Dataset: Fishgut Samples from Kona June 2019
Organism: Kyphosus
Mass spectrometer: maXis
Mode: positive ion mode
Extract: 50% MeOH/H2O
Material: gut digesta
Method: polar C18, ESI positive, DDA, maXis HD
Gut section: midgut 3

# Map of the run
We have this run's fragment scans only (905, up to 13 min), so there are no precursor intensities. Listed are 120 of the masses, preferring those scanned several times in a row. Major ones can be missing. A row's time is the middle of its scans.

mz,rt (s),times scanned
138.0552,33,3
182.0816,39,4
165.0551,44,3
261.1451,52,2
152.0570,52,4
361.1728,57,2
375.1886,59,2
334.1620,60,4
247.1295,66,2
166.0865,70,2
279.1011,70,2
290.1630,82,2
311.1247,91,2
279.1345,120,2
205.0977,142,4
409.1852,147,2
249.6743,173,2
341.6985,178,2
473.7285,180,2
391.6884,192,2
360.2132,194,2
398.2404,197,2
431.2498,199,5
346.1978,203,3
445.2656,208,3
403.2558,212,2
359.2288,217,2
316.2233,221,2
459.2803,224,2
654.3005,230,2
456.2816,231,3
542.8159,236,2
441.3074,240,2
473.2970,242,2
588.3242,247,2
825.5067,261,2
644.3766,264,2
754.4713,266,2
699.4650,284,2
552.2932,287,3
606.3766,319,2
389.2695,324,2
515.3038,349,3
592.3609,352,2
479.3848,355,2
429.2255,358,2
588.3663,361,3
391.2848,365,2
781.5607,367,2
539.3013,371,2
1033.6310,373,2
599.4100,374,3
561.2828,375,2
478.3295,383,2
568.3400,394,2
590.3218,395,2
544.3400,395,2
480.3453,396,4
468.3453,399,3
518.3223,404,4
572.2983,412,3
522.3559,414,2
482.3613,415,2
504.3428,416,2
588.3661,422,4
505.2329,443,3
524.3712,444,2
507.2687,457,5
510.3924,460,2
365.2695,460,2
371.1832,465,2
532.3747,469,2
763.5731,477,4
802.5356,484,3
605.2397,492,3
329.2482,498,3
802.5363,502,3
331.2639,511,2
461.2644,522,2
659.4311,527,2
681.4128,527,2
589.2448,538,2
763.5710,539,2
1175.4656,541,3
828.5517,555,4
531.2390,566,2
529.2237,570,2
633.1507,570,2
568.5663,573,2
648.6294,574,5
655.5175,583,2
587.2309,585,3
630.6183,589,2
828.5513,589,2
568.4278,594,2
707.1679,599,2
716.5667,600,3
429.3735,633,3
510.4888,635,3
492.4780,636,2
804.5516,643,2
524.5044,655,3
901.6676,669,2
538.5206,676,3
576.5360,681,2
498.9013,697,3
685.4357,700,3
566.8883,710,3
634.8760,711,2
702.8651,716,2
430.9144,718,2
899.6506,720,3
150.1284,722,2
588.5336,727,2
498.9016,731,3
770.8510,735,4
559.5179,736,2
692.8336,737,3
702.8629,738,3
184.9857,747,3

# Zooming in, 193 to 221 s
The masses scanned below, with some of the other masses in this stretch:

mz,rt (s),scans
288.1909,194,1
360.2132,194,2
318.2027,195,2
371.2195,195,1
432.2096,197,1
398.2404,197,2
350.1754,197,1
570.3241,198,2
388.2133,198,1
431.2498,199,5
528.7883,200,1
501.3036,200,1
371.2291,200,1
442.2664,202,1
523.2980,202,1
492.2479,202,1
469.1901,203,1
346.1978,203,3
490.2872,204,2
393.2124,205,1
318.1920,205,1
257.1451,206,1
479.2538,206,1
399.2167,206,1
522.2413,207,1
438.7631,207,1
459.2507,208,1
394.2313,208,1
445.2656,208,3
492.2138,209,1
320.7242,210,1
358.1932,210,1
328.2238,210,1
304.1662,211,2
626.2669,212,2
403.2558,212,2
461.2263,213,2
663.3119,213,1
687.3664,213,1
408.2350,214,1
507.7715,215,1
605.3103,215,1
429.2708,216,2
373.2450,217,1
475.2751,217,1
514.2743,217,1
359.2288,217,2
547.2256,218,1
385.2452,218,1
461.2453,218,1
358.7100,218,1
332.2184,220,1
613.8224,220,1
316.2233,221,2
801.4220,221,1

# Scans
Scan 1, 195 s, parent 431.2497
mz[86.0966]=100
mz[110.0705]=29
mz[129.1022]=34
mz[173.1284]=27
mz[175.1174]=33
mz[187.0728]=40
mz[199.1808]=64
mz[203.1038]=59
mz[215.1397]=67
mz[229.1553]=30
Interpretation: Ion C19H35N4O7+, likely [M+H]+ of C19H34N4O7; structure open. A better scan would help confirm this. (p = 0.85).
Annotated peaks: 229.1553: C11H21N2O3+; 215.1397: C10H19N2O3+; 203.1038: C8H15N2O4+; 199.1808: C11H23N2O+; 173.1284: C8H17N2O2+; 129.1022: C6H13N2O+; 110.0705: C5H8N3+; 86.0966: C5H12N+

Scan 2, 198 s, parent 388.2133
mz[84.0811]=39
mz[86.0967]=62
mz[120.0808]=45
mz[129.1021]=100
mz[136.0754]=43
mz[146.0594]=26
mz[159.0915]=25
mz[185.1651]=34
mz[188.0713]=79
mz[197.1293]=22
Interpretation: Fragments with one fitting formula: 159.0915 C10H11N2+, 120.0808 C8H10N+, 86.0967 C5H12N+, 84.0811 C5H10N+.

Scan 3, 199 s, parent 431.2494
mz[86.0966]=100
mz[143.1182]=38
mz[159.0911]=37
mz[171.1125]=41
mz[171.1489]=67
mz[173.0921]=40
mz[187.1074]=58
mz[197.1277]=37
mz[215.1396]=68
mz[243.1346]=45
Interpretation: Ion C19H35N4O7+, likely [M+H]+ of C19H34N4O7; structure open. A better scan would help confirm this. (p = 0.87).
Annotated peaks: 243.1346: C11H19N2O4+ (loss of C8H16N2O3); 215.1396: C10H19N2O3+; 187.1074: C8H15N2O3+; 173.0921: C7H13N2O3+; 171.1489: C9H19N2O+; 171.1125: C8H15N2O2+; 159.0911: C10H11N2+; 143.1182: C7H15N2O+; 86.0966: C5H12N+

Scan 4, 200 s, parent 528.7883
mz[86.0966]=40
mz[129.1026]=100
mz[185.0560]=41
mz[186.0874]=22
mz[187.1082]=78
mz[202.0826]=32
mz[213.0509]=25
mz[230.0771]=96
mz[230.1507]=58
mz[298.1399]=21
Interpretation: Fragments with one fitting formula: 129.1026 C6H13N2O+, 86.0966 C5H12N+.

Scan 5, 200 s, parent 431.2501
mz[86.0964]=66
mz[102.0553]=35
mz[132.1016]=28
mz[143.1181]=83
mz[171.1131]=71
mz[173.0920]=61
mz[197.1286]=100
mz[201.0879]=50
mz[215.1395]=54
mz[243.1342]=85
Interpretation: Ion C19H35N4O7+, likely [M+H]+ of C19H34N4O7; structure open. (p = 0.93).
Annotated peaks: 243.1342: C11H19N2O4+ (loss of C8H16N2O3); 215.1395: C10H19N2O3+; 201.0879: C8H13N2O4+; 197.1286: C10H17N2O2+; 173.0920: C7H13N2O3+; 171.1131: C8H15N2O2+; 143.1181: C7H15N2O+; 132.1016: C6H14NO2+; 102.0553: C4H8NO2+; 86.0964: C5H12N+

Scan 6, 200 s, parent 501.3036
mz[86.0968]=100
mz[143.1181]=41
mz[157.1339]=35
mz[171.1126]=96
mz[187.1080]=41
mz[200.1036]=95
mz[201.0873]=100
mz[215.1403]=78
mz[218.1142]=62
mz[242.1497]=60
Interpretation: Tentative composition C22H41N6O7+. (p = 0.73).
Annotated peaks: 242.1497: C11H20N3O3+; 218.1142: C8H16N3O4+; 215.1403: C10H19N2O3+; 201.0873: C8H13N2O4+; 200.1036: C8H14N3O3+; 187.1080: C8H15N2O3+; 171.1126: C8H15N2O2+; 157.1339: C8H17N2O+; 143.1181: C7H15N2O+; 86.0968: C5H12N+

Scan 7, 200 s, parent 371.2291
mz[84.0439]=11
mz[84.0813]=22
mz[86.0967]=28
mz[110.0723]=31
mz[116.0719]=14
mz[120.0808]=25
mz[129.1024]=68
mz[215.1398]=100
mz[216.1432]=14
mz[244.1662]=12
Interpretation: Tentative composition C17H31N4O5+. (p = 0.55).
Annotated peaks: 244.1662: C11H22N3O3+ (loss of C6H9NO2); 215.1398: C10H19N2O3+ (loss of C7H12N2O2); 129.1024: C6H13N2O+; 120.0808: C8H10N+; 110.0723: C5H8N3+; 86.0967: C5H12N+; 84.0813: C5H10N+; 84.0439: C4H6NO+

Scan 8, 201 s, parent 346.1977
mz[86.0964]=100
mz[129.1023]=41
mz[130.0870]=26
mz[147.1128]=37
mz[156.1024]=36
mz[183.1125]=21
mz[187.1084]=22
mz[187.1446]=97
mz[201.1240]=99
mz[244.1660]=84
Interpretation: Ion C15H28N3O6+, likely [M+H]+ of C15H27N3O6; structure open. (p = 0.95).
Annotated peaks: 244.1660: C11H22N3O3+ (loss of C4H6O3); 201.1240: C9H17N2O3+ (loss of C6H11NO3); 187.1446: C9H19N2O2+ (loss of C6H9NO4); 187.1084: C8H15N2O3+ (loss of C7H13NO3); 183.1125: C9H15N2O2+ (loss of C6H13NO4); 156.1024: C8H14NO2+ (loss of C7H14N2O4); 147.1128: C6H15N2O2+ (loss of C9H13NO4); 130.0870: C6H12NO2+; 129.1023: C6H13N2O+; 86.0964: C5H12N+

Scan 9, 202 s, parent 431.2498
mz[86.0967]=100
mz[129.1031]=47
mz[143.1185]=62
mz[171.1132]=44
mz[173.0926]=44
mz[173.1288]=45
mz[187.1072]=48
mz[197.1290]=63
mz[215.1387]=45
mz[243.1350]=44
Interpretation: Ion C19H35N4O7+, likely [M+H]+ of C19H34N4O7; structure open. (p = 0.92).
Annotated peaks: 243.1350: C11H19N2O4+ (loss of C8H16N2O3); 215.1387: C10H19N2O3+; 197.1290: C10H17N2O2+; 187.1072: C8H15N2O3+; 173.1288: C8H17N2O2+; 173.0926: C7H13N2O3+; 171.1132: C8H15N2O2+; 143.1185: C7H15N2O+; 129.1031: C6H13N2O+; 86.0967: C5H12N+

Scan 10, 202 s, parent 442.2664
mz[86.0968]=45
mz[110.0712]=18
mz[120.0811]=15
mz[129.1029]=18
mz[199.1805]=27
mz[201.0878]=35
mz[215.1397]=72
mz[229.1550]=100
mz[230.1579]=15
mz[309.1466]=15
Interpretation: Fragments with one fitting formula: 129.1029 C6H13N2O+, 120.0811 C8H10N+, 110.0712 C5H8N3+, 86.0968 C5H12N+. Formula candidates: C20H36N5O6+, score 0.18.

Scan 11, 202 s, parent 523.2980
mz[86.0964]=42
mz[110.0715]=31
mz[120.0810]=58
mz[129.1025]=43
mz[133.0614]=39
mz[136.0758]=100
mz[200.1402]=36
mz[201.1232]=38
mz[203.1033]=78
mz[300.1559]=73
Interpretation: Fragments with one fitting formula: 129.1025 C6H13N2O+, 120.0810 C8H10N+, 110.0715 C5H8N3+, 86.0964 C5H12N+. Formula candidates: C22H43N4O10+, score 0.11.

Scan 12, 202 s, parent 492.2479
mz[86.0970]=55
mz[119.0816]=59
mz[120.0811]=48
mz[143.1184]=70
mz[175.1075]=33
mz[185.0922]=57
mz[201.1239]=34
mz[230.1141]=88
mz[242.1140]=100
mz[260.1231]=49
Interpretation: Fragments with one fitting formula: 143.1184 C7H15N2O+, 120.0811 C8H10N+, 119.0816 C4H11N2O2+, 86.0970 C5H12N+.

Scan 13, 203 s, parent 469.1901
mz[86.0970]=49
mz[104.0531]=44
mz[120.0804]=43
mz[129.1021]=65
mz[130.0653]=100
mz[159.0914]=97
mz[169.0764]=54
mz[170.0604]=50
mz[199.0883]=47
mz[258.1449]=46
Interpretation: Fragments with one fitting formula: 159.0914 C10H11N2+, 130.0653 C9H8N+, 120.0804 C8H10N+, 86.0970 C5H12N+.

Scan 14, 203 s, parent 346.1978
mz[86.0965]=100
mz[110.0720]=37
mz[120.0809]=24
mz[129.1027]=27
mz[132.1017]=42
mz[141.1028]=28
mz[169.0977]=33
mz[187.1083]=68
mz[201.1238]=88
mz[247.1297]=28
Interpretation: Ion C15H28N3O6+, likely [M+H]+ of C15H27N3O6; structure open. (p = 0.98).
Annotated peaks: 247.1297: C10H19N2O5+ (loss of C5H9NO); 201.1238: C9H17N2O3+ (loss of C6H11NO3); 187.1083: C8H15N2O3+ (loss of C7H13NO3); 169.0977: C8H13N2O2+ (loss of C7H15NO4); 141.1028: C7H13N2O+; 132.1017: C6H14NO2+; 129.1027: C6H13N2O+; 120.0809: C8H10N+; 110.0720: C5H8N3+; 86.0965: C5H12N+
Chance of each structure for C15H27N3O6 [M+H]+: Val-Asp-Leu, CC(C)CC(NC(=O)C(CC(=O)O)NC(=O)C(N)C(C)C)C(=O)O, p=0.11; other, p=0.89

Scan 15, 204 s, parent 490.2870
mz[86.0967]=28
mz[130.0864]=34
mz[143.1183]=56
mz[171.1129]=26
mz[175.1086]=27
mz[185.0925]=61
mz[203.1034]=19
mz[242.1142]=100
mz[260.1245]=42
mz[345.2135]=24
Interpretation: Ion C21H40N5O8+, likely [M+H]+ of C21H39N5O8; structure open. (p = 0.96). Class: Polypeptides.
Annotated peaks: 345.2135: C15H29N4O5+ (loss of C6H11NO3); 260.1245: C10H18N3O5+; 242.1142: C10H16N3O4+; 203.1034: C8H15N2O4+; 185.0925: C8H13N2O3+; 175.1086: C7H15N2O3+; 171.1129: C8H15N2O2+; 143.1183: C7H15N2O+; 130.0864: C6H12NO2+; 86.0967: C5H12N+

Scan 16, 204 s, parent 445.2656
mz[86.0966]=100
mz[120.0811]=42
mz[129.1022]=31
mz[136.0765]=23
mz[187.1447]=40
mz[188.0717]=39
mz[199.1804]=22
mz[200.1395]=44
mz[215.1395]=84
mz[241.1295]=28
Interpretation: Fragments with one fitting formula: 136.0765 C8H10NO+, 120.0811 C8H10N+, 86.0966 C5H12N+.

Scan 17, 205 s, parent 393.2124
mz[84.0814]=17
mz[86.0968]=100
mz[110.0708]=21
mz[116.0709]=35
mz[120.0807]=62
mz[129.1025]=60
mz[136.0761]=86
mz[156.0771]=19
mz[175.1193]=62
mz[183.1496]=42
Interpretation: Fragments with one fitting formula: 156.0771 C6H10N3O2+, 136.0761 C8H10NO+, 129.1025 C6H13N2O+, 120.0807 C8H10N+, 116.0709 C5H10NO2+, 110.0708 C5H8N3+, 86.0968 C5H12N+, 84.0814 C5H10N+.

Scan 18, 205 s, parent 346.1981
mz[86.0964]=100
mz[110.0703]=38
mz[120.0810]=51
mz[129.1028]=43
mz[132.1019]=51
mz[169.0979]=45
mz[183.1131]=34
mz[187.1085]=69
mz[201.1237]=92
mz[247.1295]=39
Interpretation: Tentatively Leu-Asp-Val, CC(C)CC(N)C(=O)NC(CC(=O)O)C(=O)NC(C(=O)O)C(C)C or a related isomer (C15H27N3O6, [M+H]+). (p = 0.51).
Annotated peaks: 247.1295: C10H19N2O5+ (loss of C5H9NO); 201.1237: C9H17N2O3+ (loss of C6H11NO3); 187.1085: C8H15N2O3+ (loss of C7H13NO3); 183.1131: C9H15N2O2+ (loss of C6H13NO4); 169.0979: C8H13N2O2+ (loss of C7H15NO4); 132.1019: C6H14NO2+; 129.1028: C6H13N2O+; 120.0810: C8H10N+; 86.0964: C5H12N+

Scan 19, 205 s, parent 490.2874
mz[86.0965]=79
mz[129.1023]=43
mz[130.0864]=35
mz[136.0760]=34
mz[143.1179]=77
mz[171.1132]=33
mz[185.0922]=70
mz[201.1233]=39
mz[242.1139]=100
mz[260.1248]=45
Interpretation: Ion C21H40N5O8+, likely [M+H]+ of C21H39N5O8; structure open. (p = 0.93). Class: Polypeptides.
Annotated peaks: 260.1248: C10H18N3O5+; 242.1139: C10H16N3O4+; 201.1233: C9H17N2O3+; 185.0922: C8H13N2O3+; 171.1132: C8H15N2O2+; 143.1179: C7H15N2O+; 136.0760: C8H10NO+; 130.0864: C6H12NO2+; 129.1023: C6H13N2O+; 86.0965: C5H12N+

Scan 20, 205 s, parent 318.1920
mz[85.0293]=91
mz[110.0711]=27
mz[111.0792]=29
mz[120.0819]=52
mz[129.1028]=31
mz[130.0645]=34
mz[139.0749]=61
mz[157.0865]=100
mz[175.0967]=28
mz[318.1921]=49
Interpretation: Likely the lipid CAR 8:1;O2 (C15H27NO6, [M+H]+). (p = 0.78).
Annotated peaks: 318.1921: C15H28NO6+ (precursor); 175.0967: C8H15O4+ (loss of C7H13NO2); 157.0865: C8H13O3+ (loss of C7H15NO3); 139.0749: C8H11O2+ (loss of C7H17NO4); 130.0645: C9H8N+; 120.0819: C8H10N+; 85.0293: C4H5O2+

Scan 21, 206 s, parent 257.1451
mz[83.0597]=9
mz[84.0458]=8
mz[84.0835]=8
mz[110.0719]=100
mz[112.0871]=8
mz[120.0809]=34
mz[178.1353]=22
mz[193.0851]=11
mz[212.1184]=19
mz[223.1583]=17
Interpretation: Precursor loses H2S to 223.1583. Fragments with one fitting formula: 120.0809 C8H10N+, 112.0871 C5H10N3+.

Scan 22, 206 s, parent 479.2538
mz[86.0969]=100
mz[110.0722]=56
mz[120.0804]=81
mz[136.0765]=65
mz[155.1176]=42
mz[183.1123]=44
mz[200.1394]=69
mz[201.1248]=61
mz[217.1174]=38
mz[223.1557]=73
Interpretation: Fragments with one fitting formula: 136.0765 C8H10NO+, 120.0804 C8H10N+, 86.0969 C5H12N+.

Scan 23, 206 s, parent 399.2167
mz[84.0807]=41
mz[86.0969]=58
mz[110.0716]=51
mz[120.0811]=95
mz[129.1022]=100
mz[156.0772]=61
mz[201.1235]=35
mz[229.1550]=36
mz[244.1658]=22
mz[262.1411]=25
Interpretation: Fragments with one fitting formula: 120.0811 C8H10N+, 86.0969 C5H12N+, 84.0807 C5H10N+.

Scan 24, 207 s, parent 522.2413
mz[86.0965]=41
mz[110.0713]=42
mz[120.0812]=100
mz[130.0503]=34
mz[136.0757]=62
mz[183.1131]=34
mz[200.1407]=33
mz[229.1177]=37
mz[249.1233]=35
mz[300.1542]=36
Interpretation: Fragments with one fitting formula: 130.0503 C5H8NO3+, 120.0812 C8H10N+, 110.0713 C5H8N3+, 86.0965 C5H12N+.

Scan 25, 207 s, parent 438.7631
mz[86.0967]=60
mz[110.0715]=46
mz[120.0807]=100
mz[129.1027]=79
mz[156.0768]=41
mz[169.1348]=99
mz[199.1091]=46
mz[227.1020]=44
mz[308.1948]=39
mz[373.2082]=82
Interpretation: Fragments with one fitting formula: 169.1348 C9H17N2O+, 156.0768 C6H10N3O2+, 129.1027 C6H13N2O+, 120.0807 C8H10N+, 110.0715 C5H8N3+, 86.0967 C5H12N+.

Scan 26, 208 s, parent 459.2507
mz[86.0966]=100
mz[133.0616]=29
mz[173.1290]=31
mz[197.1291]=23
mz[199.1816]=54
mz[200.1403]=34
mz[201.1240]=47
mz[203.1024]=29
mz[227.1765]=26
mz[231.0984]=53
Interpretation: Fragments with one fitting formula: 173.1290 C8H17N2O2+, 86.0966 C5H12N+.

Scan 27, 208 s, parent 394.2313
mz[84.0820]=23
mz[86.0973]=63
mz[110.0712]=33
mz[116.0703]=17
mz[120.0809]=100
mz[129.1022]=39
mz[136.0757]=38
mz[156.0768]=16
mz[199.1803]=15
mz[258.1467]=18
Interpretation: Fragments with one fitting formula: 156.0768 C6H10N3O2+, 120.0809 C8H10N+, 116.0703 C5H10NO2+, 110.0712 C5H8N3+, 86.0973 C5H12N+.

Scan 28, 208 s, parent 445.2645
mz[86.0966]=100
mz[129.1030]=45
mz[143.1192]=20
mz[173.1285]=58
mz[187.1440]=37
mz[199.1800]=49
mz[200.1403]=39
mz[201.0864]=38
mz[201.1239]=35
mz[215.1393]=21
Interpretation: Fragments with one fitting formula: 129.1030 C6H13N2O+, 86.0966 C5H12N+.

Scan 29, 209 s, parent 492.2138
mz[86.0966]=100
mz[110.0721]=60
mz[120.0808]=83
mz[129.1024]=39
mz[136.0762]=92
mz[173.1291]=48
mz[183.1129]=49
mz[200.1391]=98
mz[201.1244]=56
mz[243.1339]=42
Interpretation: Fragments with one fitting formula: 136.0762 C8H10NO+, 120.0808 C8H10N+, 86.0966 C5H12N+. Formula candidates: C27H30N3O6+, score 0.25.

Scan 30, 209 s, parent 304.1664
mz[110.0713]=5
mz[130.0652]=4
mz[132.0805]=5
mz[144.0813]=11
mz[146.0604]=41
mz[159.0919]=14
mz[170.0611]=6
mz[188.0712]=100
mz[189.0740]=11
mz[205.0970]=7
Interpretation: Tentatively Val-trp, CC(C)C(N)C(=O)NC(Cc1c[nH]c2ccccc12)C(=O)O or a related isomer (C16H21N3O3, [M+H]+). (p = 0.63). Class: Carboxylic acids and derivatives.
Annotated peaks: 205.0970: C11H13N2O2+ (loss of C5H9NO); 188.0712: C11H10NO2+ (loss of C5H12N2O); 170.0611: C11H8NO+ (loss of C5H14N2O2); 159.0919: C10H11N2+ (loss of C6H11NO3); 146.0604: C9H8NO+ (loss of C7H14N2O2); 144.0813: C10H10N+ (loss of C6H12N2O3); 132.0805: C9H10N+ (loss of C7H12N2O3); 130.0652: C9H8N+ (loss of C7H14N2O3); 110.0713: C5H8N3+ (loss of C11H14O3)

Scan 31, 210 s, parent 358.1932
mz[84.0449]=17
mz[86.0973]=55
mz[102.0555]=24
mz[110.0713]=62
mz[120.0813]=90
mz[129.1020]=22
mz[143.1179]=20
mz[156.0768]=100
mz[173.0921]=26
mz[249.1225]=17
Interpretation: Fragments with one fitting formula: 173.0921 C7H13N2O3+, 156.0768 C6H10N3O2+, 120.0813 C8H10N+, 110.0713 C5H8N3+, 102.0555 C4H8NO2+, 86.0973 C5H12N+, 84.0449 C4H6NO+.

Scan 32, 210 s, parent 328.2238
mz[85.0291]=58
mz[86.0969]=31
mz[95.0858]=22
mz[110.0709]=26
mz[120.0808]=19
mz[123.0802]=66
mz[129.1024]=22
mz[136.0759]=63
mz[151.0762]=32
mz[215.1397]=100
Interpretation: Ion C16H30N3O4+, likely [M+H]+ of C16H29N3O4; structure open. (p = 0.94).
Annotated peaks: 215.1397: C10H19N2O3+ (loss of C6H11NO); 151.0762: C9H11O2+ (loss of C7H19N3O2); 136.0759: C8H10NO+ (loss of C8H20N2O3); 129.1024: C6H13N2O+ (loss of C10H17NO3); 123.0802: C8H11O+; 120.0808: C8H10N+; 110.0709: C5H8N3+; 95.0858: C7H11+; 86.0969: C5H12N+; 85.0291: C4H5O2+

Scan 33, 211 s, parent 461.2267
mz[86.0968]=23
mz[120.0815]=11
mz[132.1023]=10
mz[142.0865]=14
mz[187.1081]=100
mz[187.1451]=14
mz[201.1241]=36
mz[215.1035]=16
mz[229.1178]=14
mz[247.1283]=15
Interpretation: Ion C19H33N4O9+, likely [M+H]+ of C19H32N4O9; structure open. (p = 0.80).
Annotated peaks: 247.1283: C10H19N2O5+; 229.1178: C10H17N2O4+; 215.1035: C9H15N2O4+; 201.1241: C9H17N2O3+; 187.1451: C9H19N2O2+; 187.1081: C8H15N2O3+; 142.0865: C7H12NO2+; 132.1023: C6H14NO2+; 120.0815: C8H10N+; 86.0968: C5H12N+

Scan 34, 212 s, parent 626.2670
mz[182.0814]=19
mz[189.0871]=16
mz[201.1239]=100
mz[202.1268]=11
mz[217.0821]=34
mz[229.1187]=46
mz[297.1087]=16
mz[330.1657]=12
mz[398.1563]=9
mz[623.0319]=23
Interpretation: Tentatively CC(C)CC(NC(=O)C(N)CC(=O)O)C(=O)NC(C(=O)NC(CC(=O)O)C(=O)NC(Cc1ccc(O)cc1)C(=O)O)C(C)O or a related isomer (C27H39N5O12, [M+H]+). (p = 0.56). Class: Polypeptides.
Annotated peaks: 398.1563: C17H24N3O8+; 330.1657: C14H24N3O6+; 297.1087: C13H17N2O6+; 229.1187: C10H17N2O4+; 217.0821: C8H13N2O5+; 201.1239: C9H17N2O3+; 189.0871: C7H13N2O4+; 182.0814: C9H12NO3+

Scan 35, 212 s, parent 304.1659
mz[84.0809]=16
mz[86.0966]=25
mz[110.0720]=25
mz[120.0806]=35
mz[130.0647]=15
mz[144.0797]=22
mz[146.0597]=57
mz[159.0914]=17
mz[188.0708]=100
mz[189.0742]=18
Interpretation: Tentatively Val-trp, CC(C)C(N)C(=O)NC(Cc1c[nH]c2ccccc12)C(=O)O or a related isomer (C16H21N3O3, [M+H]+). (p = 0.59). Class: Carboxylic acids and derivatives.
Annotated peaks: 188.0708: C11H10NO2+ (loss of C5H12N2O); 159.0914: C10H11N2+ (loss of C6H11NO3); 146.0597: C9H8NO+ (loss of C7H14N2O2); 130.0647: C9H8N+ (loss of C7H14N2O3); 120.0806: C8H10N+ (loss of C8H12N2O3); 110.0720: C5H8N3+ (loss of C11H14O3); 86.0966: C5H12N+; 84.0809: C5H10N+

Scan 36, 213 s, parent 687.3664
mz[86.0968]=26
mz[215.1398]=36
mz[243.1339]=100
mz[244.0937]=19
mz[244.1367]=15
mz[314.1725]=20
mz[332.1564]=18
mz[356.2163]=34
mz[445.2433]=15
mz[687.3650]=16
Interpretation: Fragments with one fitting formula: 86.0968 C5H12N+.

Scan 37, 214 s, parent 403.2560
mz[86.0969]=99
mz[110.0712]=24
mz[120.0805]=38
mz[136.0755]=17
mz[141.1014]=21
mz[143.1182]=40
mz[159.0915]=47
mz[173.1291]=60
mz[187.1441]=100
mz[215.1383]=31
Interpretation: Ion C18H35N4O6+, likely [M+H]+ of C18H34N4O6; structure open. A better scan would help confirm this. (p = 0.81).
Annotated peaks: 215.1383: C10H19N2O3+ (loss of C8H16N2O3); 187.1441: C9H19N2O2+; 173.1291: C8H17N2O2+; 159.0915: C10H11N2+; 143.1182: C7H15N2O+; 136.0755: C8H10NO+; 120.0805: C8H10N+; 110.0712: C5H8N3+; 86.0969: C5H12N+

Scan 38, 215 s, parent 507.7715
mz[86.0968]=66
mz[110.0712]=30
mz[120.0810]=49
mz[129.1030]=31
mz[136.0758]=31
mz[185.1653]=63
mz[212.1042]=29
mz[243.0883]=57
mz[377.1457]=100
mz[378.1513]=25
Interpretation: Fragments with one fitting formula: 129.1030 C6H13N2O+, 120.0810 C8H10N+, 110.0712 C5H8N3+, 86.0968 C5H12N+.

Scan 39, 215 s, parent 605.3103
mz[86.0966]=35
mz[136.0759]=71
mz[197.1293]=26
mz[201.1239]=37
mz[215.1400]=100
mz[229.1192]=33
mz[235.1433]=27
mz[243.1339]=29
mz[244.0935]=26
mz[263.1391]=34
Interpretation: Fragments with one fitting formula: 86.0966 C5H12N+.

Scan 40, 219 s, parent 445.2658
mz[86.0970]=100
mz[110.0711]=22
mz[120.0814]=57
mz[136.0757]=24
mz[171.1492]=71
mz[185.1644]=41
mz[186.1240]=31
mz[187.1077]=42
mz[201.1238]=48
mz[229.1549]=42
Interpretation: Fragments with one fitting formula: 120.0814 C8H10N+, 110.0711 C5H8N3+, 86.0970 C5H12N+. Formula candidates: C20H37N4O7+, score 0.20.

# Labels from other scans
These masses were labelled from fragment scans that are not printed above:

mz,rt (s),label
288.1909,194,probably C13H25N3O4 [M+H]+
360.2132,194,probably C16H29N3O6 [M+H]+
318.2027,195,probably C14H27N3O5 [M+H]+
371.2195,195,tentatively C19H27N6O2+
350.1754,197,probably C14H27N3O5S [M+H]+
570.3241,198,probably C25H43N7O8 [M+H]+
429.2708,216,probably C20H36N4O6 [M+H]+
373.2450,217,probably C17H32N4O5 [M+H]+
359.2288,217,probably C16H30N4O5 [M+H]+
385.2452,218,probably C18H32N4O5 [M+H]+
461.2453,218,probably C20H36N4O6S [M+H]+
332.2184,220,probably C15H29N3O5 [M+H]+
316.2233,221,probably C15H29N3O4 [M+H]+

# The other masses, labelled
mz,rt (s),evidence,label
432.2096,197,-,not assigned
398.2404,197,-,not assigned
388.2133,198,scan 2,not assigned
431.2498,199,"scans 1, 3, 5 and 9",probably C19H34N4O7 [M+H]+
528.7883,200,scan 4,not assigned
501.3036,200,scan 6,tentatively C22H41N6O7+
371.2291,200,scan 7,tentatively C17H31N4O5+
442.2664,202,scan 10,not assigned
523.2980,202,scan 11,not assigned
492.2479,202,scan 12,not assigned
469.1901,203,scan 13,not assigned
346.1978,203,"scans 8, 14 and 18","tentatively Leu-Asp-Val or an isomer, C15H27N3O6 [M+H]+"
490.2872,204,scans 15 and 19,probably C21H39N5O8 [M+H]+
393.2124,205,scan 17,not assigned
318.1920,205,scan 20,"likely CAR 8:1;O2, C15H27NO6 [M+H]+"
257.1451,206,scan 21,not assigned
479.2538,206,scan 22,not assigned
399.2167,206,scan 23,not assigned
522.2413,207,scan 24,not assigned
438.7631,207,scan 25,not assigned
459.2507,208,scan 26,not assigned
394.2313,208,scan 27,not assigned
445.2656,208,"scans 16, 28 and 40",not assigned
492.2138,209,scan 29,not assigned
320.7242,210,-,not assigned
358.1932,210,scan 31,not assigned
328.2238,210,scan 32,probably C16H29N3O4 [M+H]+
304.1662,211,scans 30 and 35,"tentatively Val-trp or an isomer, C16H21N3O3 [M+H]+"
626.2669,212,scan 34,"tentatively CC(C)CC(NC(=O)C(N)CC(=O)O)C(=O)NC(C(=O)NC(CC(=O)O)C(=O)NC(Cc1ccc(O)cc1)C(=O)O)C(C)O or an isomer, C27H39N5O12 [M+H]+"
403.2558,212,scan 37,probably C18H34N4O6 [M+H]+
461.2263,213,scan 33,probably C19H32N4O9 [M+H]+
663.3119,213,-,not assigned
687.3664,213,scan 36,not assigned
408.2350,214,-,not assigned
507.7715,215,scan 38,not assigned
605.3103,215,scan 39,not assigned
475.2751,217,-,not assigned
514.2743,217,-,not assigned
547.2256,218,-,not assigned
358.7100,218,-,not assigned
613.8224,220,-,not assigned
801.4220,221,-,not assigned